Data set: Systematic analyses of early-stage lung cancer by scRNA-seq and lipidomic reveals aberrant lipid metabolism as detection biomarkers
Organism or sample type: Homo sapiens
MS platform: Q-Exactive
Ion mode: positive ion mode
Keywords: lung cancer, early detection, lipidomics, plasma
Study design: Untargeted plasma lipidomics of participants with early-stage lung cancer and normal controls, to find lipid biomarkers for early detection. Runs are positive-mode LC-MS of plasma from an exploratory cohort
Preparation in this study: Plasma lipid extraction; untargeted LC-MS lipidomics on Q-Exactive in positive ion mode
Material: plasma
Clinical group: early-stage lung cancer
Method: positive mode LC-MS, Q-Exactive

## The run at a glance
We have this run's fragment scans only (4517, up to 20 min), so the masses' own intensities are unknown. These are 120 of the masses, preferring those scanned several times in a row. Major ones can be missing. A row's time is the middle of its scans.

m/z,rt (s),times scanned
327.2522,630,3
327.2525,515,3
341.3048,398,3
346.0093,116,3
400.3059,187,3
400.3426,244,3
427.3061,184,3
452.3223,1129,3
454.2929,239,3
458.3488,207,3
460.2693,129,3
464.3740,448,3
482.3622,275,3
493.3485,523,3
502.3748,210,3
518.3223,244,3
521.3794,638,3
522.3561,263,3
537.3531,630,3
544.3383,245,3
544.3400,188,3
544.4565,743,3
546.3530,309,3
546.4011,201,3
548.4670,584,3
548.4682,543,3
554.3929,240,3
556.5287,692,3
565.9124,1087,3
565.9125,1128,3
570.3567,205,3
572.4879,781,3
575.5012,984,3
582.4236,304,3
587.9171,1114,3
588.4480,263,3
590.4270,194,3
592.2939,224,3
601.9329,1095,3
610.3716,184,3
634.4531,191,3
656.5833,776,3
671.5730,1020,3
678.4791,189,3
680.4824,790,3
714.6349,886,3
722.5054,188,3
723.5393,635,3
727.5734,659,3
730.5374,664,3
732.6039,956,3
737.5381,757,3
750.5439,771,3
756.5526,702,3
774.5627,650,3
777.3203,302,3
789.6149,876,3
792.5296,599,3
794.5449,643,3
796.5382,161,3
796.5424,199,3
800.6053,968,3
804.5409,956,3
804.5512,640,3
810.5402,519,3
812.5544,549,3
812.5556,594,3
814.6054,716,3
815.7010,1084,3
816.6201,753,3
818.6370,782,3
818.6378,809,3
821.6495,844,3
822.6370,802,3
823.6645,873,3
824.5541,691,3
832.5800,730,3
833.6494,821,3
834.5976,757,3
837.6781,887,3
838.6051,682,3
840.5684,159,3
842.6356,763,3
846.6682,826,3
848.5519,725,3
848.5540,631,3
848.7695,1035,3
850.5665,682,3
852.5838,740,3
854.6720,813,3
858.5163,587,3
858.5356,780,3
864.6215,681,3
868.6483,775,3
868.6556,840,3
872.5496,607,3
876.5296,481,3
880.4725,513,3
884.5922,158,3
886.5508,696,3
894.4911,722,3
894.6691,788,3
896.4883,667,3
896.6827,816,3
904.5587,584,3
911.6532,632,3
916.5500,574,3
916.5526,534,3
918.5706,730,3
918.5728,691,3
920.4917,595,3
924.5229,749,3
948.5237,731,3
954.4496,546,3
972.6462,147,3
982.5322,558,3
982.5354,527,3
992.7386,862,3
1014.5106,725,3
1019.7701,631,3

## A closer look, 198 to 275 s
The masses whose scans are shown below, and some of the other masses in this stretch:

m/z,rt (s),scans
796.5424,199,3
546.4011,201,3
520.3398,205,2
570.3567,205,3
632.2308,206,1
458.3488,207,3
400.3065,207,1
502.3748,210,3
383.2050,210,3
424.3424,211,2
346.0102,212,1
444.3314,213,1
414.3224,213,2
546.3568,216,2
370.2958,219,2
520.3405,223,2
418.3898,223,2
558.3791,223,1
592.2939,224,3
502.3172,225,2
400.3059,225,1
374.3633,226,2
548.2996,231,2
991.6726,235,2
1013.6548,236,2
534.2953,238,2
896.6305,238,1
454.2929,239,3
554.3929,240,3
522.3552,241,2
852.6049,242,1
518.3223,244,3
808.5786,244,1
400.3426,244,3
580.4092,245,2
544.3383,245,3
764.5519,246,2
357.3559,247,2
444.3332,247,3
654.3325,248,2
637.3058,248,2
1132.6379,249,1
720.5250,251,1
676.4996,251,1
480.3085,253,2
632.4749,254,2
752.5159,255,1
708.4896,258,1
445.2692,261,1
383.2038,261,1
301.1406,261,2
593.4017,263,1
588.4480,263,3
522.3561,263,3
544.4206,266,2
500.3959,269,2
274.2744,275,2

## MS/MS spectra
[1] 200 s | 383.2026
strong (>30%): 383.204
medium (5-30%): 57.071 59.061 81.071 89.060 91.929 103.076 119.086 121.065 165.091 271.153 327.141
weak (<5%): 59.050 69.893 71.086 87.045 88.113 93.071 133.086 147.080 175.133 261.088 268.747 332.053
Tentatively Tributyl citrate, CCCCOC(=O)CC(O)(CC(=O)OCCCC)C(=O)OCCCC (C18H32O7, [M+Na]+). Another ion of the same compound would help confirm this. (p = 0.66).
Peaks:
383.204 C18H32NaO7+ precursor
327.141 C14H24NaO7+ (loss of C4H8)
175.133 C9H19O3+
133.086 C6H13O3+
121.065 C8H9O+
119.086 C9H11+
103.076 C5H11O2+
93.071 C7H9+
89.060 C4H9O2+
87.045 C4H7O2+
81.071 C6H9+
71.086 C5H11+
59.050 C3H7O+
57.071 C4H9+

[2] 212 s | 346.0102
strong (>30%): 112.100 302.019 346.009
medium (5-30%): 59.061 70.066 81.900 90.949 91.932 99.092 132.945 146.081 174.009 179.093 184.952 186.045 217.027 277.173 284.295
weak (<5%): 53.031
Reads as iron adduct ion (FeC10H14N2O8+). (p = 0.56)

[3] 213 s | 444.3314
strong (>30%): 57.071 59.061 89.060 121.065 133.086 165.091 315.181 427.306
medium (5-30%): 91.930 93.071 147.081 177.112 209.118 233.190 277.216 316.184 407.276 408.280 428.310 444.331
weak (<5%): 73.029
Composition C24H46NO6+; not identified further. (p = 1.00). Class: Benzene and substituted derivatives. May be an in-source fragment.
Peaks:
444.331 C24H46NO6+ precursor
427.306 C24H43O6+ (loss of NH3)
315.181 C16H27O6+
233.190 C16H25O+
209.118 C12H17O3+
165.091 C10H13O2+
147.081 C10H11O+
121.065 C8H9O+
93.071 C7H9+
73.029 C3H5O2+
57.071 C4H9+

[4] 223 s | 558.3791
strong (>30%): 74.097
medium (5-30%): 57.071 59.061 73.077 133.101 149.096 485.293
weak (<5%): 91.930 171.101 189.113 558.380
Small ions: 74.097 C4H12N+, 73.077 C3H9N2+, 59.061 C2H7N2+, 57.071 C4H9+.

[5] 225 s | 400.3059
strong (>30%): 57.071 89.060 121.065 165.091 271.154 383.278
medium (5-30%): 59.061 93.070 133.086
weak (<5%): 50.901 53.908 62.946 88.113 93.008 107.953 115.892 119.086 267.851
[M+NH4]+ of C22H38O5; a weak lead is Triton X-45(n=4), CC(C)(C)CC(C)(C)c1ccc(OCCOCCOCCOCCO)cc1 or something close to it. (p = 0.52).
Peaks:
383.278 C22H39O5+ (loss of NH3)
271.154 C14H23O5+
165.091 C10H13O2+
121.065 C8H9O+
119.086 C9H11+
93.070 C7H9+
57.071 C4H9+
Chance of each structure for C22H38O5 [M+NH4]+:
Triton X-45(n=4), CC(C)(C)CC(C)(C)c1ccc(OCCOCCOCCOCCO)cc1 39%
CCCCCC(C)(C)c1ccc(OCCOCCOCCOCCO)cc1 3%
other 58%

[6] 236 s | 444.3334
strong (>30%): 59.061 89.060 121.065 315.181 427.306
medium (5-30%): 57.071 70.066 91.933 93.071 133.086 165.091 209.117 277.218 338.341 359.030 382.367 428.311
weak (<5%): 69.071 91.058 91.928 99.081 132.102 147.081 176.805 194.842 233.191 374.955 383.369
Composition C24H46NO6+; not identified further. (p = 1.00).
Peaks:
427.306 C24H43O6+ (loss of NH3)
338.341 C22H44NO+
315.181 C16H27O6+
233.191 C16H25O+
209.117 C12H17O3+
165.091 C10H13O2+
147.081 C10H11O+
121.065 C8H9O+
93.071 C7H9+
69.071 C5H9+
57.071 C4H9+

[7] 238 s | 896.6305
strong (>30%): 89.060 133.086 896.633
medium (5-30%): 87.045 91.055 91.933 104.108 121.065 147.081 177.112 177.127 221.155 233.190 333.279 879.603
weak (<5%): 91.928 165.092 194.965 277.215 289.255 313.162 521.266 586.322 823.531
Small ions: 104.108 C5H14NO+, 91.055 C7H7+, 89.060 C4H9O2+, 87.045 C4H7O2+.

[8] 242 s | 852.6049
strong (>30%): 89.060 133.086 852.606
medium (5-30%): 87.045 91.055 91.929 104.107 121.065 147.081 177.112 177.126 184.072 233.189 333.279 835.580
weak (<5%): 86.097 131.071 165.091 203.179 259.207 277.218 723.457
Mass differences fit NH3 to 835.580. Small ions: 104.107 C5H14NO+, 91.055 C7H7+, 89.060 C4H9O2+, 87.045 C4H7O2+.

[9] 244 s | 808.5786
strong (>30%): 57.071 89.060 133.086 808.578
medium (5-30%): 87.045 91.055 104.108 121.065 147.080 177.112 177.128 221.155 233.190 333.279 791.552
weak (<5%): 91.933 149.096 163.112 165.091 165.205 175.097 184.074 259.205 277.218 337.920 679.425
Likely formula C42H78O13 ([M+NH4]+, ion C42H82NO13+). (p = 0.82).
Peaks:
808.578 C42H82NO13+ precursor
791.552 C42H79O13+ (loss of NH3)
679.425 C34H63O13+
333.279 C22H37O2+
277.218 C18H29O2+
233.190 C16H25O+
221.155 C14H21O2+
177.128 C12H17O+
177.112 C8H17O4+
165.091 C10H13O2+
147.080 C10H11O+
133.086 C6H13O3+
121.065 C8H9O+
91.055 C7H7+
89.060 C4H9O2+
87.045 C4H7O2+
57.071 C4H9+

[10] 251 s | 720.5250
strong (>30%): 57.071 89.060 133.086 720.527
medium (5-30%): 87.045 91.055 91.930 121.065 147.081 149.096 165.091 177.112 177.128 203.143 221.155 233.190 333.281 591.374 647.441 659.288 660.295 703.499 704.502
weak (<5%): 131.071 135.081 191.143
Candidate ion formulas, none certain: C38H74NO11+, score 0.36. Mass differences fit NH3 to 703.499. Small ions: 91.055 C7H7+, 89.060 C4H9O2+, 87.045 C4H7O2+, 57.071 C4H9+.

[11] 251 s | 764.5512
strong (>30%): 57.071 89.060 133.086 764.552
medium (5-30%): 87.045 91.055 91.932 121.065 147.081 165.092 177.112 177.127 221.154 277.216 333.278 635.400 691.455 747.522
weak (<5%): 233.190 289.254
Likely formula C40H74O12 ([M+NH4]+, ion C40H78NO12+). (p = 0.79).
Peaks:
764.552 C40H78NO12+ precursor
747.522 C40H75O12+ (loss of NH3)
635.400 C32H59O12+
333.278 C22H37O2+
277.216 C18H29O2+
221.154 C14H21O2+
177.127 C12H17O+
177.112 C8H17O4+
165.092 C10H13O2+
147.081 C10H11O+
133.086 C6H13O3+
121.065 C8H9O+
91.055 C7H7+
89.060 C4H9O2+
87.045 C4H7O2+
57.071 C4H9+

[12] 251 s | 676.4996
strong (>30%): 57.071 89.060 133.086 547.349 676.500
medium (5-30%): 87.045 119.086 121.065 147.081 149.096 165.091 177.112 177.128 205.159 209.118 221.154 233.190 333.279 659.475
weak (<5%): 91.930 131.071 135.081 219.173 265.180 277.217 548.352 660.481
Likely formula C36H66O10 ([M+NH4]+, ion C36H70NO10+). (p = 0.98).
Peaks:
676.500 C36H70NO10+ precursor
659.475 C36H67O10+ (loss of NH3)
547.349 C28H51O10+
333.279 C22H37O2+
277.217 C18H29O2+
265.180 C16H25O3+
233.190 C16H25O+
221.154 C14H21O2+
209.118 C12H17O3+
205.159 C14H21O+
177.128 C12H17O+
165.091 C10H13O2+
149.096 C10H13O+
147.081 C10H11O+
135.081 C9H11O+
131.071 C6H11O3+
121.065 C8H9O+
119.086 C9H11+
87.045 C4H7O2+
57.071 C4H9+
Chance of each structure for C36H66O10 [M+NH4]+:
CCCCCCCCCCCCc1ccc(OCCOCCOCCOCCOCCOCCOCCOCCOCCO)cc1 15%
CC(C)(C)CC(C)(C)c1ccc(OCCOCCOCCOCCOCCOCCOCCOCCOCCO)c(C(C)(C)C)c1 (in silico) 4%
other 81%

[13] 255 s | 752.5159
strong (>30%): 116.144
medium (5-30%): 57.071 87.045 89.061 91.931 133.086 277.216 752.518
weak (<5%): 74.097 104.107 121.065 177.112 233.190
Candidate ion formulas, none certain: C38H74NO13+, score 0.23. Small ions: 116.144 C7H18N+, 89.061 C4H9O2+, 87.045 C4H7O2+, 57.071 C4H9+.

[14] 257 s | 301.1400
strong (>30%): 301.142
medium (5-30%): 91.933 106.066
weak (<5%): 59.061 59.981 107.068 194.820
Small ions: 106.066 C7H8N+, 59.061 C2H7N2+.

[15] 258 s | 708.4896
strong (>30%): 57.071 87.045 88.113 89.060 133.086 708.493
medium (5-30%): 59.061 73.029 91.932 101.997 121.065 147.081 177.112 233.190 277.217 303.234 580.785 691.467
Tentative composition C36H70NO12+. (p = 0.61).
Peaks:
708.493 C36H70NO12+ precursor
691.467 C36H67O12+ (loss of NH3)
303.234 C20H31O2+
277.217 C18H29O2+
233.190 C16H25O+
177.112 C8H17O4+
147.081 C10H11O+
133.086 C6H13O3+
121.065 C8H9O+
89.060 C4H9O2+
87.045 C4H7O2+
73.029 C3H5O2+
57.071 C4H9+

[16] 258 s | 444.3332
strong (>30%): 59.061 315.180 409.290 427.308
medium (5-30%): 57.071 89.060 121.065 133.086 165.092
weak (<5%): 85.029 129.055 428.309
Composition C24H46NO6+; not identified further. (p = 1.00). Class: Benzene and substituted derivatives.
Peaks:
427.308 C24H43O6+ (loss of NH3)
315.180 C16H27O6+
165.092 C10H13O2+
121.065 C8H9O+
57.071 C4H9+

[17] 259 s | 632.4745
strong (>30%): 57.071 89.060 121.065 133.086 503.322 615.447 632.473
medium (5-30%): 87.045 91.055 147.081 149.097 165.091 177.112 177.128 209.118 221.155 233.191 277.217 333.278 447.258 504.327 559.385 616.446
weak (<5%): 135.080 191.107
Likely formula C34H62O9 ([M+NH4]+, ion C34H66NO9+). (p = 0.99).
Peaks:
632.473 C34H66NO9+ precursor
616.446 C33H62NO9+ (loss of CH4)
615.447 C34H63O9+ (loss of NH3)
559.385 C30H55O9+ (loss of C4H11N)
503.322 C26H47O9+
447.258 C22H39O9+
333.278 C22H37O2+
277.217 C18H29O2+
233.191 C16H25O+
221.155 C14H21O2+
209.118 C12H17O3+
177.128 C12H17O+
165.091 C10H13O2+
149.097 C10H13O+
147.081 C10H11O+
135.080 C9H11O+
121.065 C8H9O+
91.055 C7H7+
87.045 C4H7O2+
57.071 C4H9+

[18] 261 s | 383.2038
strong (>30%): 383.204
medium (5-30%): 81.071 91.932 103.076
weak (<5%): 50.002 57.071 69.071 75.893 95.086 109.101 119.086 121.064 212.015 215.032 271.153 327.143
Composition C18H32NaO7+; not identified further. Another ion of the same compound would help confirm this. (p = 0.91).
Peaks:
383.204 C18H32NaO7+ precursor
327.143 C14H24NaO7+ (loss of C4H8)
119.086 C9H11+
109.101 C8H13+
103.076 C5H11O2+
95.086 C7H11+
81.071 C6H9+
69.071 C5H9+
57.071 C4H9+

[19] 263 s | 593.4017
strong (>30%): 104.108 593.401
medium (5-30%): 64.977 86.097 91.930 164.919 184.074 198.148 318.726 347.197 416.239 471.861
Small ions: 104.108 C5H14NO+, 86.097 C5H12N+.

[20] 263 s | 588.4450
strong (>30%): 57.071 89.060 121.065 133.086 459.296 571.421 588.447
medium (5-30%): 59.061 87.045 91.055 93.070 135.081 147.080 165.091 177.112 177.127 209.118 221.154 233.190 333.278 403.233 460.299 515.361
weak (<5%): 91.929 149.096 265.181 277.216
Likely formula C32H58O8 ([M+NH4]+, ion C32H62NO8+). (p = 0.99).
Peaks:
588.447 C32H62NO8+ precursor
571.421 C32H59O8+ (loss of NH3)
515.361 C28H51O8+ (loss of C4H11N)
459.296 C24H43O8+
403.233 C20H35O8+
277.216 C18H29O2+
233.190 C16H25O+
221.154 C14H21O2+
209.118 C12H17O3+
177.127 C12H17O+
165.091 C10H13O2+
149.096 C10H13O+
147.080 C10H11O+
135.081 C9H11O+
121.065 C8H9O+
93.070 C7H9+
91.055 C7H7+
87.045 C4H7O2+
57.071 C4H9+

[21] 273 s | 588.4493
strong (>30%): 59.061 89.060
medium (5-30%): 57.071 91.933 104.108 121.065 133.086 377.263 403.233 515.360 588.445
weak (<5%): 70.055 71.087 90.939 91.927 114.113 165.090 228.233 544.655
Composition C32H62NO8+; not identified further. A better scan would help confirm this. Some main peaks are unassigned, so the spectrum may be mixed.

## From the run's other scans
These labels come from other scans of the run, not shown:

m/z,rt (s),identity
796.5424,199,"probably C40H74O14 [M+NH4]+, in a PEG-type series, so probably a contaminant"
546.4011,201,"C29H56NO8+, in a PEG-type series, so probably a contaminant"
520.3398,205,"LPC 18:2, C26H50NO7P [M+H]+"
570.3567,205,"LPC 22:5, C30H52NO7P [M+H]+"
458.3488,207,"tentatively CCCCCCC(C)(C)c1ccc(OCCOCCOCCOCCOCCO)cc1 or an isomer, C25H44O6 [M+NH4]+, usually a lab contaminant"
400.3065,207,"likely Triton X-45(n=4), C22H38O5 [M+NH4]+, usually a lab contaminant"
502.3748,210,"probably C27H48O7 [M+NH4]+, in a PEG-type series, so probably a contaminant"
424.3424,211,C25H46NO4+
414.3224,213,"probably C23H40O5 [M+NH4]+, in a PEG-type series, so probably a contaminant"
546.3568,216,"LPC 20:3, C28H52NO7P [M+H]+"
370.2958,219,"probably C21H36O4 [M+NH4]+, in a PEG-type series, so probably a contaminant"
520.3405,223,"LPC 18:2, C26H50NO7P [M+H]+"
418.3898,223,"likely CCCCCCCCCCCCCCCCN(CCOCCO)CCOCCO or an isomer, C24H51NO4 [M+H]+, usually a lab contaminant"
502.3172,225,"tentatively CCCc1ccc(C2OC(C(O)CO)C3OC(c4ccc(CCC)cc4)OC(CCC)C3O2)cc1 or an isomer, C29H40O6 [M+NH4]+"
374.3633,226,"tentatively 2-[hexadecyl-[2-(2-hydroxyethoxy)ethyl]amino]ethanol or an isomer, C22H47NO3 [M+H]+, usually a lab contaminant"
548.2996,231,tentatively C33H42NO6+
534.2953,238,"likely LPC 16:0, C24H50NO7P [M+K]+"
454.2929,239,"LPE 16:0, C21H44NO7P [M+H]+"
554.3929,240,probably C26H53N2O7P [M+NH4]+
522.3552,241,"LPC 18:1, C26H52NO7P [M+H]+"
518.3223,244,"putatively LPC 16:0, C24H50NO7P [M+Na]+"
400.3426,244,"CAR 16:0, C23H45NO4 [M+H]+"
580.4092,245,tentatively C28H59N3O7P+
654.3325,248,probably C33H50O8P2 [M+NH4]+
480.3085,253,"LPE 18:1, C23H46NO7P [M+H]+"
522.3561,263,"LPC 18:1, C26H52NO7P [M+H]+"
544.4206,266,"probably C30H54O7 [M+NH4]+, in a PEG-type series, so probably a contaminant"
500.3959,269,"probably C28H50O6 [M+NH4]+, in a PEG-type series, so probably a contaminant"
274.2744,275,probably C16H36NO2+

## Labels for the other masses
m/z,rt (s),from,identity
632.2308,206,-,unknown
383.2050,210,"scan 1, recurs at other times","tentatively Tributyl citrate, C18H32O7 [M+Na]+, usually a lab contaminant (perhaps background, or a peak's tail)"
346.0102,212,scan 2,probably an iron adduct ion
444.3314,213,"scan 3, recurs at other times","C24H46NO6+ (perhaps background, or a peak's tail)"
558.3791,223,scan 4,unknown
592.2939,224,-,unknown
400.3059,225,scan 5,"tentatively Triton X-45(n=4) or an isomer, C22H38O5 [M+NH4]+, usually a lab contaminant"
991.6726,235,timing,probably [2M+H]+ of the molecule that gives 534.2953 (likely LPC 16:0)
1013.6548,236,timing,probably [2M+Na]+ of the molecule that gives 534.2953 (likely LPC 16:0)
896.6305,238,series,"likely a PEG-type polymer or detergent, one of a series 44.026 Da apart in neutral mass"
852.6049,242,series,"likely a PEG-type polymer or detergent, one of a series 44.026 Da apart in neutral mass"
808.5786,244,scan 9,"probably C42H78O13 [M+NH4]+, in a PEG-type series, so probably a contaminant"
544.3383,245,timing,probably [M+Na]+ of the molecule that gives 522.3552 (LPC 18:1)
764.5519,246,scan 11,"probably C40H74O12 [M+NH4]+, in a PEG-type series, so probably a contaminant"
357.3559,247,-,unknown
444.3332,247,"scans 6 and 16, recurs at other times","C24H46NO6+ (perhaps background, or a peak's tail)"
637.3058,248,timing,probably [M+H]+ of the molecule that gives 654.3325 (C33H50O8P2)
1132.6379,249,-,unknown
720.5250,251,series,"likely a PEG-type polymer or detergent, one of a series 44.026 Da apart in neutral mass"
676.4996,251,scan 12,"probably C36H66O10 [M+NH4]+, in a PEG-type series, so probably a contaminant"
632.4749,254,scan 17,"probably C34H62O9 [M+NH4]+, in a PEG-type series, so probably a contaminant"
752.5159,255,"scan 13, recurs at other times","unknown (perhaps background, or a peak's tail)"
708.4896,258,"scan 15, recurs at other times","tentatively C36H70NO12+ (perhaps background, or a peak's tail)"
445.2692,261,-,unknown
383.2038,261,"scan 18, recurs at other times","probably C18H32NaO7+ (perhaps background, or a peak's tail)"
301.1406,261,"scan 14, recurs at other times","unknown (perhaps background, or a peak's tail)"
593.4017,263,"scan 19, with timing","probably [M+Na]+ of the molecule that gives 588.4480 (C32H58O8), in a PEG-type series, so probably a contaminant"
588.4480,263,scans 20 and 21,"probably C32H58O8 [M+NH4]+, in a PEG-type series, so probably a contaminant"

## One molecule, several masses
- At 238 s, 3 masses probably come from one molecule, likely LPC 16:0 (C24H50NO7P): 534.2953 [M+K]+, 991.6726 [2M+H]+ and 1013.6548 [2M+Na]+.
- At 241 s, 2 masses probably come from one molecule, LPC 18:1 (C26H52NO7P): 522.3552 [M+H]+ and 544.3383 [M+Na]+.
- At 248 s, 2 masses probably come from one molecule, C33H50O8P2: 654.3325 [M+NH4]+ and 637.3058 [M+H]+.
- At 263 s, 2 masses probably come from one molecule, C32H58O8, in a PEG-type series, so probably a contaminant: 588.4480 [M+NH4]+ and 593.4017 [M+Na]+.